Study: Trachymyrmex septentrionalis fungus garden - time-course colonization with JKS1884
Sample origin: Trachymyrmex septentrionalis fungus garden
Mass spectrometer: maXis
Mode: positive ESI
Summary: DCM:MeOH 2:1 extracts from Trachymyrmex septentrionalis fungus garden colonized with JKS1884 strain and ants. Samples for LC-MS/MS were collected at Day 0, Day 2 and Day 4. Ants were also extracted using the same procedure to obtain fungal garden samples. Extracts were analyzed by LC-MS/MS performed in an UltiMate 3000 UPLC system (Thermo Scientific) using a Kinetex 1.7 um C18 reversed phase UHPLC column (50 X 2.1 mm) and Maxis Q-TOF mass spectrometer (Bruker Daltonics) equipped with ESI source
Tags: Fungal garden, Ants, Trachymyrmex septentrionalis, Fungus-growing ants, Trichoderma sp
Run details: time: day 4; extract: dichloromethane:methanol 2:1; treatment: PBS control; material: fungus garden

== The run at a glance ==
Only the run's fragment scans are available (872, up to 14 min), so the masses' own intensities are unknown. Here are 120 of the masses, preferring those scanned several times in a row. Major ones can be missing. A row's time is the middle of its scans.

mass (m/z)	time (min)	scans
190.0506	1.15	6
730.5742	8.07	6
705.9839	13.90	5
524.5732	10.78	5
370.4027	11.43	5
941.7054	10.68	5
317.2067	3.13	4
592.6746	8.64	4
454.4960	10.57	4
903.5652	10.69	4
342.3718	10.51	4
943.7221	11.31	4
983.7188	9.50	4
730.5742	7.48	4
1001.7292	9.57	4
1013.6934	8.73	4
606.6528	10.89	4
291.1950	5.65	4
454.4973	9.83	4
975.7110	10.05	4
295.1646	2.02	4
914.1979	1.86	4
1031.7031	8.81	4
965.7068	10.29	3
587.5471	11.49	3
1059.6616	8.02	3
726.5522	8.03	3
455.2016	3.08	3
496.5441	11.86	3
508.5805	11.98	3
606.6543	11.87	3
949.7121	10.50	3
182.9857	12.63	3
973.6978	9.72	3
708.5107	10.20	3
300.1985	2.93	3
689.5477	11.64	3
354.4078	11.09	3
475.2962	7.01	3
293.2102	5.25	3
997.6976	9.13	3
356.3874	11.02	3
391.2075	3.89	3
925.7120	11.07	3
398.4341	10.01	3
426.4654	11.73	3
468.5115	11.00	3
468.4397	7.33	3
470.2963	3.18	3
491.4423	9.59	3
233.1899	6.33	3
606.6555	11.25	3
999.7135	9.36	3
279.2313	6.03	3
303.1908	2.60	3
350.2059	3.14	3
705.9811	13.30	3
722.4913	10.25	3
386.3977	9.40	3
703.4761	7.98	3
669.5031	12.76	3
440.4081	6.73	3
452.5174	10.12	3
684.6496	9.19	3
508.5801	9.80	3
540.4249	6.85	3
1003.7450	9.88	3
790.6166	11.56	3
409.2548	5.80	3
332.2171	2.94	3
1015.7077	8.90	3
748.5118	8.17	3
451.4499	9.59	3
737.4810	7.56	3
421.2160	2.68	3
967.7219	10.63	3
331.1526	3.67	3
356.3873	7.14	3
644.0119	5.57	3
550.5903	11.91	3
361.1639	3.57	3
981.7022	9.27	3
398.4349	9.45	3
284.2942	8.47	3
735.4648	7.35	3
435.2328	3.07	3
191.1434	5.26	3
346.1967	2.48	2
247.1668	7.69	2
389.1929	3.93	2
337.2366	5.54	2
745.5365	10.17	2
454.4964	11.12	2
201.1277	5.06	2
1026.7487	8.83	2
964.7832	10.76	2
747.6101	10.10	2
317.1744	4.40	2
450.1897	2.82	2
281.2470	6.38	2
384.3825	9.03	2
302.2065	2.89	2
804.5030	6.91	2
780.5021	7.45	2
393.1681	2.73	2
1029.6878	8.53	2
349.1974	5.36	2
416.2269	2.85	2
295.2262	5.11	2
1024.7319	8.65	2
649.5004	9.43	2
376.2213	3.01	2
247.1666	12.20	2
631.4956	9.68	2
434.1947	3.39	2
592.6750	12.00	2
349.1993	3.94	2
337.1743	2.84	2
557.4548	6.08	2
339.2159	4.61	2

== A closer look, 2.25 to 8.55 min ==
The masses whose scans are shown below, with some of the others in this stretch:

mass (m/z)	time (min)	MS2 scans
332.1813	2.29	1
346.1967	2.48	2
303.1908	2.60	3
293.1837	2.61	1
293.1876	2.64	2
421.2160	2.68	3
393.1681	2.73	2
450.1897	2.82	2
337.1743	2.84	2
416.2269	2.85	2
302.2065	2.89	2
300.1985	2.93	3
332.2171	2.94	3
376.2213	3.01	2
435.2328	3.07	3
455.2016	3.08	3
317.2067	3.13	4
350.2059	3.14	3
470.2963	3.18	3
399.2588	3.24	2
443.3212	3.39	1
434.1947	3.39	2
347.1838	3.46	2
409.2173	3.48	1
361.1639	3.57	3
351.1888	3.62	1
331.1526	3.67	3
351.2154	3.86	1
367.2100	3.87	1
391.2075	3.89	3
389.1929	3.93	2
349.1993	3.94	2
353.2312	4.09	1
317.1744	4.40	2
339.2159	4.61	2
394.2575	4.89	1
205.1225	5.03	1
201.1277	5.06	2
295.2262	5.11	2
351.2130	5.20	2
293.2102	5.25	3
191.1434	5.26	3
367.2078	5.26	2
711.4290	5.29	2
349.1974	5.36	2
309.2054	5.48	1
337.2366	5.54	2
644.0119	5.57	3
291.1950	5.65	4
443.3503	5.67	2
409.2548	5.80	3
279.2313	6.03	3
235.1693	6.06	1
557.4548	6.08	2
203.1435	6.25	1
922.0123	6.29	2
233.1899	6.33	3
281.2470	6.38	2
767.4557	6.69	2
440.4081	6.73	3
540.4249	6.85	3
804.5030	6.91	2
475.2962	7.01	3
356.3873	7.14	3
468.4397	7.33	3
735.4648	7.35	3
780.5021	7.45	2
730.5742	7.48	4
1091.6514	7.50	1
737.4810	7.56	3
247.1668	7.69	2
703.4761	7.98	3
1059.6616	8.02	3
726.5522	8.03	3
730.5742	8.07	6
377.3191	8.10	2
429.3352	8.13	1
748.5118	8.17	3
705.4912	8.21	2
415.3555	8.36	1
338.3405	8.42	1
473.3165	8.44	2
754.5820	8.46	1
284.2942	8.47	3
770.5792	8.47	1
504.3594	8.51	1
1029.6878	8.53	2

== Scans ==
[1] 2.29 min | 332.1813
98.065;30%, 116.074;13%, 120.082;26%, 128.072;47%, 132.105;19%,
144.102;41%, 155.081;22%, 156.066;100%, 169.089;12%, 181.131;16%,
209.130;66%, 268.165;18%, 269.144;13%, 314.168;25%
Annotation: Likely formula C14H25N3O6 ([M+H]+, ion C14H26N3O6+). Confidence 0.91.
Annotated peaks: 120.082 C8H10N+; 128.072 C6H10NO2+; 144.102 C7H14NO2+; 156.066 C7H10NO3+; 169.089 C12H11N+•; 209.130 C11H17N2O2+

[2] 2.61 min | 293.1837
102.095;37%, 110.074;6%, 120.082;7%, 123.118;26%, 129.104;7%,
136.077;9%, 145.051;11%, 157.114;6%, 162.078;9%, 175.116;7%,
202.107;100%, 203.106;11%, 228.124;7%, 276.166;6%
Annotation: Ion formula probably C16H25N2O3+. A better scan would help confirm this. Much of the strong signal is not assigned to this ion.

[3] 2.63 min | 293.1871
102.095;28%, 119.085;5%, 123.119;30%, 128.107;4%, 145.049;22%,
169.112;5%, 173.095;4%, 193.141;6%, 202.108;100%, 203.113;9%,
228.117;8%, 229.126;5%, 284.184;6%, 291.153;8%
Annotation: Ion formula probably C16H25N2O3+. A better scan would help confirm this. Much of the strong signal is not assigned to this ion.

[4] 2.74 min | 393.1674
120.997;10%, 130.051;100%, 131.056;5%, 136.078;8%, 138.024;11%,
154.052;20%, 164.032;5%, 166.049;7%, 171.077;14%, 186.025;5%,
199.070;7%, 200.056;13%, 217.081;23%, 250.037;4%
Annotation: Likely formula C16H28N2O7S ([M+H]+, ion C16H29N2O7S+). Confidence 0.87.
Annotated peaks: 120.997 C3H5O3S+; 130.051 C5H8NO3+; 138.024 C3H8NO3S+; 154.052 C7H8NO3+; 171.077 C7H11N2O3+; 200.056 C8H10NO5+

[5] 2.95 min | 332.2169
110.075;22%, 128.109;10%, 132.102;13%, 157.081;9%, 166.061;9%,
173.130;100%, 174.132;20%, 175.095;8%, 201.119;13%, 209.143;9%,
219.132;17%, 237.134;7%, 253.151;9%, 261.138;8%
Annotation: The ion is C15H30N3O5+. Confidence 0.92.
Structure candidates for C15H29N3O5 [M+H]+, most likely first: 0.15 Ser-Leu-Leu, CC(C)CC(NC(=O)C(CC(C)C)NC(=O)C(N)CO)C(=O)O; 0.14 Thr-Val-Leu, CC(C)CC(NC(=O)C(NC(=O)C(N)C(C)O)C(C)C)C(=O)O; 0.11 Ser-Ile-Ile, CCC(C)C(NC(=O)C(NC(=O)C(N)CO)C(C)CC)C(=O)O; 0.08 Ser-Ile-Leu, CCC(C)C(NC(=O)C(N)CO)C(=O)NC(CC(C)C)C(=O)O; 0.06 Ser-Leu-Ile, CCC(C)C(NC(=O)C(CC(C)C)NC(=O)C(N)CO)C(=O)O; 0.46 something else
Annotated peaks: 128.109 C7H14NO+; 132.102 C6H14NO2+; 166.061 C7H8N3O2+; 173.130 C8H17N2O2+

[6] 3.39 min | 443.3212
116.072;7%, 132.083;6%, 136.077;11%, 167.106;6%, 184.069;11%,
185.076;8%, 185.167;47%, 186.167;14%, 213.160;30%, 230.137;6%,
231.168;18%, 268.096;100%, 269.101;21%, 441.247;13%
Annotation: Low-mass fragments fit 136.077 C8H10NO+, 132.083 C9H10N+, 116.072 C5H10NO2+. Formula: undetermined. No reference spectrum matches.

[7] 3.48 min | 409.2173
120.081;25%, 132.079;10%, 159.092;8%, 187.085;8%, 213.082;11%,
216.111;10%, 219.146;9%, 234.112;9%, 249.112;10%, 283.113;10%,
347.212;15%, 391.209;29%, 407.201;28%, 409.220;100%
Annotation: Neutral losses: H2O to 391.209. Low-mass fragments fit 120.081 C8H10N+. Often a marker: 120.081 (phenylalanine immonium); isomers are possible. Formula: undetermined. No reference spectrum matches.

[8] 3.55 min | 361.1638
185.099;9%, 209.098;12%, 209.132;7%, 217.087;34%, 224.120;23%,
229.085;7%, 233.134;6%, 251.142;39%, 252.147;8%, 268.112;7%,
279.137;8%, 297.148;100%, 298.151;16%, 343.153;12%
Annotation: Likely formula C20H24O6 ([M+H]+, ion C20H25O6+). Confidence 0.96.
Annotated peaks: 209.098 C15H13O+; 209.132 C16H17+; 217.087 C13H13O3+; 224.120 C16H16O+•; 233.134 C18H17+; 297.148 C19H21O3+

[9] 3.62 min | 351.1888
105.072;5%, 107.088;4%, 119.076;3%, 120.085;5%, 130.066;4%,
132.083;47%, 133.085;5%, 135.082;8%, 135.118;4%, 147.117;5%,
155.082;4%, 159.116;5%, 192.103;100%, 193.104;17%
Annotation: Likely formula C18H26N2O5 ([M+H]+, ion C18H27N2O5+). Confidence 0.90. Likely class: Carboxylic acids and derivatives.
Structure candidates for C18H26N2O5 [M+H]+, most likely first: 0.37 CC(C)CC(NC(=O)C(Cc1ccccc1)NCCC(=O)O)C(=O)O; 0.63 something else
Annotated peaks: 135.082 C9H11O+; 147.117 C11H15+; 192.103 C11H14NO2+

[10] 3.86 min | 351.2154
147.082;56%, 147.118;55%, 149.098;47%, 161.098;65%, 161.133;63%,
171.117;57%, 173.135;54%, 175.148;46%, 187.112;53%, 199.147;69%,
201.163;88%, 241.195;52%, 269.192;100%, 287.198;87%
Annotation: Likely formula C20H30O5 ([M+H]+, ion C20H31O5+). Confidence 0.93.
Annotated peaks: 147.082 C10H11O+; 147.118 C11H15+; 161.098 C11H13O+; 161.133 C12H17+; 171.117 C13H15+; 175.148 C13H19+; 187.112 C13H15O+; 201.163 C15H21+; 241.195 C18H25+; 269.192 C19H25O+

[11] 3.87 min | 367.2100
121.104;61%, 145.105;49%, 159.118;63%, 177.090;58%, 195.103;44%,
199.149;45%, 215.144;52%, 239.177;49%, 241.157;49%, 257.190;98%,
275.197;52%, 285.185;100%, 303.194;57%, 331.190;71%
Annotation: Likely formula C20H30O6 ([M+H]+, ion C20H31O6+). Confidence 0.90.
Annotated peaks: 159.118 C12H15+; 195.103 C11H15O3+; 199.149 C15H19+; 215.144 C15H19O+; 257.190 C18H25O+; 285.185 C19H25O2+; 331.190 C20H27O4+

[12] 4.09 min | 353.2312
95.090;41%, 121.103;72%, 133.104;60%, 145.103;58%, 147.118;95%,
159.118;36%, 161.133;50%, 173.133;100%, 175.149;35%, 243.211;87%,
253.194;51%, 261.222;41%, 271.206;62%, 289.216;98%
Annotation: The ion is C20H33O5+. Confidence 1.00.
Annotated peaks: 121.103 C9H13+; 147.118 C11H15+; 159.118 C12H15+; 161.133 C12H17+; 173.133 C13H17+; 175.149 C13H19+; 243.211 C18H27+; 261.222 C18H29O+; 271.206 C19H27O+; 289.216 C19H29O2+

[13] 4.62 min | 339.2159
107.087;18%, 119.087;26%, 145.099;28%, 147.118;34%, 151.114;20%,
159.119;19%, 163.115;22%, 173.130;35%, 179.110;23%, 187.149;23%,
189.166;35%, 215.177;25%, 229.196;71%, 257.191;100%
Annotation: Likely formula C19H30O5 ([M+H]+, ion C19H31O5+). Confidence 0.94.
Annotated peaks: 107.087 C8H11+; 119.087 C9H11+; 147.118 C11H15+; 187.149 C14H19+; 189.166 C14H21+; 229.196 C17H25+; 257.191 C18H25O+

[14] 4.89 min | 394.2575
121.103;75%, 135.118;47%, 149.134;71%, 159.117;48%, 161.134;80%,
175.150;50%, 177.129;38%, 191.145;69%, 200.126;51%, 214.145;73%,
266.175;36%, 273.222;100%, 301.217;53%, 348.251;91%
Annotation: Likely formula C22H35NO5 ([M+H]+, ion C22H36NO5+). Confidence 0.97.
Annotated peaks: 135.118 C10H15+; 149.134 C11H17+; 159.117 C12H15+; 161.134 C12H17+; 175.150 C13H19+; 177.129 C12H17O+; 191.145 C13H19O+; 214.145 C11H20NO3+; 266.175 C15H24NO3+; 273.222 C19H29O+; 301.217 C20H29O2+

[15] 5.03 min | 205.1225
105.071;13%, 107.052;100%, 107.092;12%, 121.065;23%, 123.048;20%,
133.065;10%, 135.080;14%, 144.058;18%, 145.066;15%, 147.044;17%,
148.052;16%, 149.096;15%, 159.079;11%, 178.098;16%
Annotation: Ion formula probably C13H17O2+.

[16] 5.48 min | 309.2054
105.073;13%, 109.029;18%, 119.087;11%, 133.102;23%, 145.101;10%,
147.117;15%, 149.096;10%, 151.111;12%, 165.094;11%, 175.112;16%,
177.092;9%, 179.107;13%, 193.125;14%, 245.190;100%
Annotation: The ion is C18H29O4+. Confidence 1.00.
Annotated peaks: 109.029 C6H5O2+; 119.087 C9H11+; 133.102 C10H13+; 147.117 C11H15+; 149.096 C10H13O+; 175.112 C12H15O+; 177.092 C11H13O2+; 179.107 C11H15O2+; 193.125 C12H17O2+; 245.190 C17H25O+

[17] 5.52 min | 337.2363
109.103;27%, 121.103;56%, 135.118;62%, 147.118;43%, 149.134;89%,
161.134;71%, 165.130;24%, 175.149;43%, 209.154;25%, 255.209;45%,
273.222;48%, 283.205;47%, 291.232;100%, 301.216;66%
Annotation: Likely formula C20H32O4 ([M+H]+, ion C20H33O4+). Confidence 0.94.
Structure candidates for C20H32O4 [M+H]+, most likely first: 0.23 Dihydroagathic acid, C=C1CCC2C(C)(C(=O)O)CCCC2(C)C1CCC(C)CC(=O)O; 0.77 something else
Annotated peaks: 135.118 C10H15+; 147.118 C11H15+; 149.134 C11H17+; 161.134 C12H17+; 175.149 C13H19+; 209.154 C13H21O2+; 273.222 C19H29O+; 283.205 C20H27O+; 291.232 C19H31O2+

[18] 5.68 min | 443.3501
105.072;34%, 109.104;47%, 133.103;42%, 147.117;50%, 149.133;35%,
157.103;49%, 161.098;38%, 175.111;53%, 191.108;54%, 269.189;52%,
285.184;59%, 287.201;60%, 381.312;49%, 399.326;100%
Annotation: The ion is C29H47O3+. Confidence 1.00. Likely class: Steroids and steroid derivatives.
Annotated peaks: 147.117 C11H15+; 149.133 C11H17+; 157.103 C12H13+; 161.098 C11H13O+; 191.108 C12H15O2+; 287.201 C19H27O2+; 399.326 C27H43O2+

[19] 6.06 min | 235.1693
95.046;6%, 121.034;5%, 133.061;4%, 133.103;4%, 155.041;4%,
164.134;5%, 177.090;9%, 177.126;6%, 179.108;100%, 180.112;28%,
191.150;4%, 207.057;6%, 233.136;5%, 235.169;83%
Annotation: Likely formula C15H22O2 ([M+H]+, ion C15H23O2+). Confidence 0.96.
Annotated peaks: 133.103 C10H13+; 179.108 C11H15O2+; 235.169 C15H23O2+ precursor

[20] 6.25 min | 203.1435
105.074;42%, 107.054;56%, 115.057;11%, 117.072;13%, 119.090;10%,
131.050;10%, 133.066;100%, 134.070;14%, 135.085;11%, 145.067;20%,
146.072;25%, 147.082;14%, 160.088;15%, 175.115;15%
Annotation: Ion formula probably C14H19O+. This spectrum alone may not be enough to confirm it. Much of the strong signal is not assigned to this ion.

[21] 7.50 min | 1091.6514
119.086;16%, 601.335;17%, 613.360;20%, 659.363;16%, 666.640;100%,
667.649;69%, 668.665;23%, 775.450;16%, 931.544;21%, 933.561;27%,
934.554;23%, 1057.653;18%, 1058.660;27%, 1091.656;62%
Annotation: Low-mass fragments fit 119.086 C9H11+. Formula: undetermined. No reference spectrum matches.

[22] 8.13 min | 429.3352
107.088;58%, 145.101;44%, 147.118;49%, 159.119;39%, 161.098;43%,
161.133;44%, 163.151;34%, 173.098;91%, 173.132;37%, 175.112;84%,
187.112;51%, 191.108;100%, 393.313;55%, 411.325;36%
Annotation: Likely formula C28H44O3 ([M+H]+, ion C28H45O3+). Confidence 0.76. Likely class: Steroids and steroid derivatives.
Structure candidates for C28H44O3 [M+H]+, most likely first: 0.30 Ergosterol peroxide, CC(C)C(C)C=CC(C)C1CCC2C1(C)CCC1C23C=CC2(CC(O)CCC12C)OO3; 0.09 CC(C)CC=CC(C)C1CCC2C1(C)CCC1C23C=CC2(CC(C)(O)CCC12C)OO3; 0.04 CC(C)C(C)C=CC(C)C1CCC2(C)C1CCC1C3(C)CCC(O)CC34C=CC12OO4; 0.57 something else
Annotated peaks: 145.101 C11H13+; 147.118 C11H15+; 161.098 C11H13O+; 161.133 C12H17+; 173.098 C12H13O+; 173.132 C13H17+; 175.112 C12H15O+; 187.112 C13H15O+; 191.108 C12H15O2+

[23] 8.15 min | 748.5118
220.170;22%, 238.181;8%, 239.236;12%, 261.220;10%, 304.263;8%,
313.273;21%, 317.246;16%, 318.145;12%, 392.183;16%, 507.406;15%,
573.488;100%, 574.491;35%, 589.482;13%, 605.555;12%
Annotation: Likely formula C39H74NO10P ([M+H]+, ion C39H75NO10P+). Confidence 0.79. Likely class: Glycerophospholipids.
Annotated peaks: 220.170 C14H22NO+; 238.181 C14H24NO2+; 304.263 C20H34NO+; 313.273 C19H37O3+; 507.406 C31H55O5+; 573.488 C37H65O4+; 589.482 C37H65O5+

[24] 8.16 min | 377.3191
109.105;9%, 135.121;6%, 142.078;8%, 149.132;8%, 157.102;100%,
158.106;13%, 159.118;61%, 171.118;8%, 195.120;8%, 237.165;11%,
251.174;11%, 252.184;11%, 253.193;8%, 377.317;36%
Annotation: The ion is C28H41+. A better scan would help confirm this. Confidence 0.90.
Annotated peaks: 157.102 C12H13+; 159.118 C12H15+; 171.118 C13H15+; 237.165 C18H21+

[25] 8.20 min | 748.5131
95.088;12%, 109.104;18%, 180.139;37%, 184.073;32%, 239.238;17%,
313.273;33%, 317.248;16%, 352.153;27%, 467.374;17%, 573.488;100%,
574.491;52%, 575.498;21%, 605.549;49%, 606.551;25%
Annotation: Ion formula probably C39H75NO10P+. Confidence 0.55.
Annotated peaks: 180.139 C11H18NO+; 184.073 C5H15NO4P+; 239.238 C16H31O+; 313.273 C19H37O3+; 317.248 C21H33O2+; 352.153 C14H27NO7P+; 467.374 C28H51O5+; 573.488 C37H65O4+; 606.551 C38H72NO4+

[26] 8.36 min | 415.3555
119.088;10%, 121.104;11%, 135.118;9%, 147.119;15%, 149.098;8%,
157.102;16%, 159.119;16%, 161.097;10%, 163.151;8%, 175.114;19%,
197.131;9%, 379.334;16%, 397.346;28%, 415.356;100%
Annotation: The ion is C28H47O2+. A better scan would help confirm this.

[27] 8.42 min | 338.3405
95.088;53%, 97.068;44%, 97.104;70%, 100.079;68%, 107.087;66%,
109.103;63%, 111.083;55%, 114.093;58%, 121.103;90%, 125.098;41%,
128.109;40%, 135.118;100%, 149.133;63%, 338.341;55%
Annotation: The ion is C22H44NO+. A better scan would help confirm this. Much of the strong signal is not assigned to this ion.

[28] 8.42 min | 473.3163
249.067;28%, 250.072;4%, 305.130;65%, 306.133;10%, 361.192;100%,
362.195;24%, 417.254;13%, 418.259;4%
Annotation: Formula candidates: C31H41N2O2+, score 0.11. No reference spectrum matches.

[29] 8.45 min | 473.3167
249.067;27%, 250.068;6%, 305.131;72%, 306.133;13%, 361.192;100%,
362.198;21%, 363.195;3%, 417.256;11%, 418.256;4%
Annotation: Neutral losses: C4H8 to 417.256. Formula candidates: C31H41N2O2+, score 0.11. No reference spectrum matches.

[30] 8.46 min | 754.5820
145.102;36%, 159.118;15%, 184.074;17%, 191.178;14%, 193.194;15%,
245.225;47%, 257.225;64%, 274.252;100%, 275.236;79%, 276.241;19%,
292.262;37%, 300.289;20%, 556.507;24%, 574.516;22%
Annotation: The ion is C43H80NO9+. A better scan would help confirm this.

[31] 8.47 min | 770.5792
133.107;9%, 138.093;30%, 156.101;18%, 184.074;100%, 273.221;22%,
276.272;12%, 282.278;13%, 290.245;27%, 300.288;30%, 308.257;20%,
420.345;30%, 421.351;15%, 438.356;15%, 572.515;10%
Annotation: Low-mass fragments fit 138.093 C8H12NO+. Formula: undetermined. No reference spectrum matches.

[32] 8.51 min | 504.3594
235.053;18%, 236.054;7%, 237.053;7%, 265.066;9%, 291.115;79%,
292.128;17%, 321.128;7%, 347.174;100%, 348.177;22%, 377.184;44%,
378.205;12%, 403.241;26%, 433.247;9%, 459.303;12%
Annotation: Ion formula probably C30H51NO3P+. A better scan would help confirm this.

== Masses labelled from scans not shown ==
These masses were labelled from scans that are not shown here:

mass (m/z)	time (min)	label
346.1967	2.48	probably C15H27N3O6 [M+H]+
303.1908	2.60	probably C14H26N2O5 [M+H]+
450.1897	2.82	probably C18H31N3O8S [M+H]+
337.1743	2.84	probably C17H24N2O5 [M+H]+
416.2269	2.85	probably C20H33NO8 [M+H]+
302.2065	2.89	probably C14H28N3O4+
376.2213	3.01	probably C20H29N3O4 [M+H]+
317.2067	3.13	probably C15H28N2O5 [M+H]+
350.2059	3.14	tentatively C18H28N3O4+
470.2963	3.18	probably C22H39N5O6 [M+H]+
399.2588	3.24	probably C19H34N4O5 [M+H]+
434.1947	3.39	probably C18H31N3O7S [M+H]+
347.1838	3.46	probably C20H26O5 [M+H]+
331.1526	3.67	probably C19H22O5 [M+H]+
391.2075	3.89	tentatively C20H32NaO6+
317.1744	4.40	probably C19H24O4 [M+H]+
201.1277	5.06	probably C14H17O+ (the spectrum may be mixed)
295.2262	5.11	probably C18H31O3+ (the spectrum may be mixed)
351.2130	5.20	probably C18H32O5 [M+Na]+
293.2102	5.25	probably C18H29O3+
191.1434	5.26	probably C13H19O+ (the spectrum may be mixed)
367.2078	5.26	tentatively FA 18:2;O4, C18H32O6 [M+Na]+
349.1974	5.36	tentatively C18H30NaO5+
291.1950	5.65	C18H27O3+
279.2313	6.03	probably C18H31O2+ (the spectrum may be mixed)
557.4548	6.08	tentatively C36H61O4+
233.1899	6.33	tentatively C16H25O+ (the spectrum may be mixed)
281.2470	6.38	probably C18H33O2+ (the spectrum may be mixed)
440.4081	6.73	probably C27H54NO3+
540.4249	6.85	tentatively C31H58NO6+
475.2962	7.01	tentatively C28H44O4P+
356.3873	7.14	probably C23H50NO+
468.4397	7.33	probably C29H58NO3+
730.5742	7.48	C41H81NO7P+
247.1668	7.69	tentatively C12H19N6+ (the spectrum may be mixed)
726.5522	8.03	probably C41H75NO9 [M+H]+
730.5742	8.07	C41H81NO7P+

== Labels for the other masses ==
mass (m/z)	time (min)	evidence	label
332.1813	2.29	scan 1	probably C14H25N3O6 [M+H]+
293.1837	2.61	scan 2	tentatively C16H25N2O3+ (the spectrum may be mixed)
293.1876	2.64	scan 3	tentatively C16H25N2O3+ (the spectrum may be mixed)
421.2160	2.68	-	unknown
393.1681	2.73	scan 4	probably C16H28N2O7S [M+H]+
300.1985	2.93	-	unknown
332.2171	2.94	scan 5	C15H30N3O5+
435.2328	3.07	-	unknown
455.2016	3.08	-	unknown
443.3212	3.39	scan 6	unknown
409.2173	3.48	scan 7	unknown
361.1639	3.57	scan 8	probably C20H24O6 [M+H]+
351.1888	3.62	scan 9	probably C18H26N2O5 [M+H]+
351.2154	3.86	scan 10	probably C20H30O5 [M+H]+
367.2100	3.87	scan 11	probably C20H30O6 [M+H]+
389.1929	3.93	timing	probably [M+Na]+ of the molecule that gives 367.2100 (C20H30O6)
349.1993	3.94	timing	probably [M+H-H2O]+ of the molecule that gives 367.2100 (C20H30O6)
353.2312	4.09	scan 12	C20H33O5+
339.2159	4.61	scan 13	probably C19H30O5 [M+H]+
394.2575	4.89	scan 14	probably C22H35NO5 [M+H]+
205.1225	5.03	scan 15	tentatively C13H17O2+
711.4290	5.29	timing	probably [2M+Na]+ of the molecule that gives 367.2078 (tentatively FA 18:2;O4)
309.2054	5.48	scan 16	C18H29O4+
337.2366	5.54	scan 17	probably C20H32O4 [M+H]+
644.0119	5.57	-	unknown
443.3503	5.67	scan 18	C29H47O3+
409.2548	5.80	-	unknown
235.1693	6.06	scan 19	probably C15H22O2 [M+H]+
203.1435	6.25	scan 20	tentatively C14H19O+ (the spectrum may be mixed)
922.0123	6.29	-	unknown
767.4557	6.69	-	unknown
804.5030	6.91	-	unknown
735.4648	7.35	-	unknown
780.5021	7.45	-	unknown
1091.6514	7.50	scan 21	unknown
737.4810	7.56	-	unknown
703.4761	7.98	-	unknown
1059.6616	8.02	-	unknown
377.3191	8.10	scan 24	probably C28H41+
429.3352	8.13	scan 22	probably C28H44O3 [M+H]+
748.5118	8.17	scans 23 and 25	probably C39H74NO10P [M+H]+
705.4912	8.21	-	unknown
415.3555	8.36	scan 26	probably C28H47O2+
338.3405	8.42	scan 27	probably C22H44NO+ (the spectrum may be mixed)
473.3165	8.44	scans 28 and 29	unknown
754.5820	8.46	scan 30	probably C43H80NO9+
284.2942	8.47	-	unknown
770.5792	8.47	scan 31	unknown
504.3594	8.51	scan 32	tentatively C30H51NO3P+
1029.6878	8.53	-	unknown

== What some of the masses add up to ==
- At 3.87 min, 3 masses probably come from one molecule, C20H30O6: 367.2100 [M+H]+, 389.1929 [M+Na]+ and 349.1993 [M+H-H2O]+.
- At 5.26 min, 2 masses probably come from one molecule, tentatively FA 18:2;O4 (C18H32O6): 367.2078 [M+Na]+ and 711.4290 [2M+Na]+.